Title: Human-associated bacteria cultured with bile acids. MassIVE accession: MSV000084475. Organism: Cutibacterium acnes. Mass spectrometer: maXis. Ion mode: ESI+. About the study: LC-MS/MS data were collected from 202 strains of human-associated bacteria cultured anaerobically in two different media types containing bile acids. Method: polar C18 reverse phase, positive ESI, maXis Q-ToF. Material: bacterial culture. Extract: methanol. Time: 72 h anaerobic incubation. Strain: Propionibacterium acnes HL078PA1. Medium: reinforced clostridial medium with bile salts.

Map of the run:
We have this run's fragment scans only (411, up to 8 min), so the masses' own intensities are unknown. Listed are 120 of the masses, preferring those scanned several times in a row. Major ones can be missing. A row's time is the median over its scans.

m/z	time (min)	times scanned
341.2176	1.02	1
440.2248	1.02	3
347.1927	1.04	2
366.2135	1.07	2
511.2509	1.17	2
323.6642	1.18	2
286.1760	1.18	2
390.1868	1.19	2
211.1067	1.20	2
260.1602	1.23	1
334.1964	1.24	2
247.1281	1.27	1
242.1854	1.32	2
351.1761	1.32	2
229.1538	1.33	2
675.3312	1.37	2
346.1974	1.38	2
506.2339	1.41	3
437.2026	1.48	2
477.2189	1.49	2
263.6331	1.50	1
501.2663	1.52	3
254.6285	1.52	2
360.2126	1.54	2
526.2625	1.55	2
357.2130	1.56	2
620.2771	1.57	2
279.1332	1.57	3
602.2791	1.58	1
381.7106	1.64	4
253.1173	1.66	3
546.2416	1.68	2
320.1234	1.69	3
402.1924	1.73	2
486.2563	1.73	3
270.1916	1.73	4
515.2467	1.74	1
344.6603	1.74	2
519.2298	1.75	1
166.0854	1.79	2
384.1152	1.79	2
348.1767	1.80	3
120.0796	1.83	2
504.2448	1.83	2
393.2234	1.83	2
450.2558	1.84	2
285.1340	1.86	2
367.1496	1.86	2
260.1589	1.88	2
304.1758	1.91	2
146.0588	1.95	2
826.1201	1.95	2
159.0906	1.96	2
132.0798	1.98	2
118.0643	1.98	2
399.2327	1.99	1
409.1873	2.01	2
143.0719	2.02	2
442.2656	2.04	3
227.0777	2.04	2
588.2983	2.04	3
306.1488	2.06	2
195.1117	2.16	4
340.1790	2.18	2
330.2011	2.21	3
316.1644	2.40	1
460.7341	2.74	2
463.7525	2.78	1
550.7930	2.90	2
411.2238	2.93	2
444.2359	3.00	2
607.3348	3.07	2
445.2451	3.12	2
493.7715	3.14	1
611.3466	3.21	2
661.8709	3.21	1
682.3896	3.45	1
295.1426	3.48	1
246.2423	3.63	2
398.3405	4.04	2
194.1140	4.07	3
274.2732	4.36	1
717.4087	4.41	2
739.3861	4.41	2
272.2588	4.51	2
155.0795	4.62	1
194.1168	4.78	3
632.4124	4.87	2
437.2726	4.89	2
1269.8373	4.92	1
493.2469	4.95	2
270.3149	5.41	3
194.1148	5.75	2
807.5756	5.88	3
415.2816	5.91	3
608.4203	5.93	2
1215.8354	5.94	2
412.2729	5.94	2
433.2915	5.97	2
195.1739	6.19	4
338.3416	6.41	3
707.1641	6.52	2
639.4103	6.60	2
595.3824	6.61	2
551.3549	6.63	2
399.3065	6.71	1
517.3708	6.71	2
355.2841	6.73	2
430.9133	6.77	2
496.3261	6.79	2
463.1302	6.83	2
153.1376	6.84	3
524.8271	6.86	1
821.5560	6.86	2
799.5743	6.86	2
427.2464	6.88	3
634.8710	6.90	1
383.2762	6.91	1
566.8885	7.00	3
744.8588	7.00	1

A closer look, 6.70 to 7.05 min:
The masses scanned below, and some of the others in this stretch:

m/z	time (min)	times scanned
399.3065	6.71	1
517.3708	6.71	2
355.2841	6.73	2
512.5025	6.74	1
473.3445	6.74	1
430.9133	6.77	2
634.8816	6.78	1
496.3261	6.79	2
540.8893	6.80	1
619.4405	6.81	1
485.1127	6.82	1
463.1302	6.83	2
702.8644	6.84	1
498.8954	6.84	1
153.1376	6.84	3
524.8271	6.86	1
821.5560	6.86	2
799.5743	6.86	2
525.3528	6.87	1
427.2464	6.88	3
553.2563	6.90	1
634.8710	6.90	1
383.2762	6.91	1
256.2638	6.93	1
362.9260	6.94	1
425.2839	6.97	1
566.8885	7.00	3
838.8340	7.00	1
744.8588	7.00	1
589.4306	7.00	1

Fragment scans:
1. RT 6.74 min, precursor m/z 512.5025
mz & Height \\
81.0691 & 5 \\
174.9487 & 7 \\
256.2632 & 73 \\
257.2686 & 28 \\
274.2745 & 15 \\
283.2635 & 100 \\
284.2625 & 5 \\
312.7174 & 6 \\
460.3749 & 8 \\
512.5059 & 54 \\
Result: Ion formula C32H66NO3+; adduct and structure open. This scan alone may not settle the call. (p = 0.94).
Peak assignments: 81.0691: C6H9+; 256.2632: C16H34NO+; 274.2745: C16H36NO2+; 283.2635: C18H35O2+; 512.5059: precursor

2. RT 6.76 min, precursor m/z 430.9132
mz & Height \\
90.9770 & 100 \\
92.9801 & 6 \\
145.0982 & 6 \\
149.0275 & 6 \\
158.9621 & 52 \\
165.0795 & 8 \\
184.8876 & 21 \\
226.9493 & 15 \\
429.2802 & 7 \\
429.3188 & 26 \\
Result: Likely salt cluster ion. (p = 0.80)

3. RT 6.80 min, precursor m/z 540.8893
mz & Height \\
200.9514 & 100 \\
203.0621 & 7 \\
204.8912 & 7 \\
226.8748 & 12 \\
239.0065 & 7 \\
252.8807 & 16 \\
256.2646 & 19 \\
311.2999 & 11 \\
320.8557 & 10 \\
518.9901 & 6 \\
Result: Likely inorganic or metal-containing ion. This scan alone may not settle the call. (p = 0.75)

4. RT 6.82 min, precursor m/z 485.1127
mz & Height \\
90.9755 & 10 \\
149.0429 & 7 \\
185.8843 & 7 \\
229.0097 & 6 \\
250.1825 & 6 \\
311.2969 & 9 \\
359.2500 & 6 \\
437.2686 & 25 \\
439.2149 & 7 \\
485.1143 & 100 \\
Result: Ion formula C23H21F3N2NaO3S+; adduct and structure open. This ion alone may not settle the call.

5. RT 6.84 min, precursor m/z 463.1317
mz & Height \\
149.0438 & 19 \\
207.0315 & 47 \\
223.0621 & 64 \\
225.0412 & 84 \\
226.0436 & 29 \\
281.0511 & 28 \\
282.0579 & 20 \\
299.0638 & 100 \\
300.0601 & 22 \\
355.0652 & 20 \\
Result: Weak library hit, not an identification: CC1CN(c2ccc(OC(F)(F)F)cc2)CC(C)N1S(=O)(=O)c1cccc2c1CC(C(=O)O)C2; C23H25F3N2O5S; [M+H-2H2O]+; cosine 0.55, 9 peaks.

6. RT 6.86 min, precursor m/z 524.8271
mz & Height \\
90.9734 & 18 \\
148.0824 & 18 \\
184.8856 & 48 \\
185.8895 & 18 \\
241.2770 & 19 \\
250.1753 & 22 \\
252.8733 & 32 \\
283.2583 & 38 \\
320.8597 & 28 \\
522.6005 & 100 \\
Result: Likely inorganic or metal-containing ion. (p = 0.65)

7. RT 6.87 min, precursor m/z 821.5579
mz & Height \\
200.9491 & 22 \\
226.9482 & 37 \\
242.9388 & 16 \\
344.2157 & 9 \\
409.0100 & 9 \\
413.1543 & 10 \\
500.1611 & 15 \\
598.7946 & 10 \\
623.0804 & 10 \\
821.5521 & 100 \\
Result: Best ion formula, uncertain: C48H78NaO9+. This ion alone may not settle the call.

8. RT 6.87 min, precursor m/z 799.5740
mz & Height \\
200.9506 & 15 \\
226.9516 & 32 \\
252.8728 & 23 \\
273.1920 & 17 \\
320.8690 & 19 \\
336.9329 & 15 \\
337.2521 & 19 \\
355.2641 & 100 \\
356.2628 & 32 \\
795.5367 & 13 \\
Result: Best ion formula, uncertain: C48H79O9+. This scan alone may not settle the call. Some main peaks are unassigned, so the spectrum may be mixed.

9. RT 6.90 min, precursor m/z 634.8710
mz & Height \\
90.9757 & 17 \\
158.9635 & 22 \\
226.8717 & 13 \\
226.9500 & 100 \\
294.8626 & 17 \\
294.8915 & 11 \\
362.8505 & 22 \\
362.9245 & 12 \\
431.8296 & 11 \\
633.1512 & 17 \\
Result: Likely salt cluster ion. This scan alone may not settle the call. (p = 0.75)

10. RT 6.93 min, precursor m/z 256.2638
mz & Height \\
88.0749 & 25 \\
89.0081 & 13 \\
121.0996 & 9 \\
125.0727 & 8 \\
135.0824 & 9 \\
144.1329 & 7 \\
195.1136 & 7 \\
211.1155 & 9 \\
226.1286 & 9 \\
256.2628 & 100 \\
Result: Ion C16H34NO+, likely [M+H]+ of C16H33NO; structure open.

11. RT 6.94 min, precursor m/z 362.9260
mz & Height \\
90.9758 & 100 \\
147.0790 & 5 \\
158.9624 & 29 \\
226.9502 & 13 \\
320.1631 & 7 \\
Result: Likely salt cluster ion. (p = 0.80)

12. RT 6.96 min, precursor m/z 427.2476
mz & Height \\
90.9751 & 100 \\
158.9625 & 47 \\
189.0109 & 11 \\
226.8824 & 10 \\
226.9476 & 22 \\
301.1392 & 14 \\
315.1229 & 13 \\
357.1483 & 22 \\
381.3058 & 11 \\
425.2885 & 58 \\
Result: Best ion formula, uncertain: C24H36NaO5+. This scan alone may not settle the call. Some main peaks are unassigned, so the spectrum may be mixed.

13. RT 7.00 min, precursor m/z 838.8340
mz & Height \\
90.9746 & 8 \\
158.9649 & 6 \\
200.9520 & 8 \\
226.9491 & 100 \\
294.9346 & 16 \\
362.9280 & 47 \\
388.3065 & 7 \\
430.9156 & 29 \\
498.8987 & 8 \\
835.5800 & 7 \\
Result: Likely salt cluster ion. (p = 0.76)

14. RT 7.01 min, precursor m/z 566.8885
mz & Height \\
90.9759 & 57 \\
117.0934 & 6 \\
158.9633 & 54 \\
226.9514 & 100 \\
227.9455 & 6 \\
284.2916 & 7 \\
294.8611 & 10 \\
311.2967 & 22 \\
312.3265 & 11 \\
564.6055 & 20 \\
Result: Likely salt cluster ion. This scan alone may not settle the call. (p = 0.80)

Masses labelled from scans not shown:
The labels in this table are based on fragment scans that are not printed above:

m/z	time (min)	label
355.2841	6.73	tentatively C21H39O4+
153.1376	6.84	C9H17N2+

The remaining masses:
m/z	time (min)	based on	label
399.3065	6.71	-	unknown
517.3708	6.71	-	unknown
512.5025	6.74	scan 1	probably C32H66NO3+
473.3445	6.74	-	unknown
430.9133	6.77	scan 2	probably a salt cluster ion
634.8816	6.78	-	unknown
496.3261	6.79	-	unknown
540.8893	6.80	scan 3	probably an inorganic or metal-containing ion
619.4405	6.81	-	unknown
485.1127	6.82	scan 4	probably C23H21F3N2NaO3S+
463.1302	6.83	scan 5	unknown
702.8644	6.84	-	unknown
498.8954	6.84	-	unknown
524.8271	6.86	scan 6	probably an inorganic or metal-containing ion
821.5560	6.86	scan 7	tentatively C48H78NaO9+
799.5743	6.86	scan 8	tentatively C48H79O9+ (the spectrum may be mixed)
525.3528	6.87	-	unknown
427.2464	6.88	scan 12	tentatively C24H36NaO5+ (the spectrum may be mixed)
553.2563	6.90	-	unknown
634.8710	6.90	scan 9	probably a salt cluster ion
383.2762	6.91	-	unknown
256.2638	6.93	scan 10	probably C16H33NO [M+H]+
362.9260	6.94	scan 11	probably a salt cluster ion
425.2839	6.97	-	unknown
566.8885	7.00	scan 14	probably a salt cluster ion
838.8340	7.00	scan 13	probably a salt cluster ion
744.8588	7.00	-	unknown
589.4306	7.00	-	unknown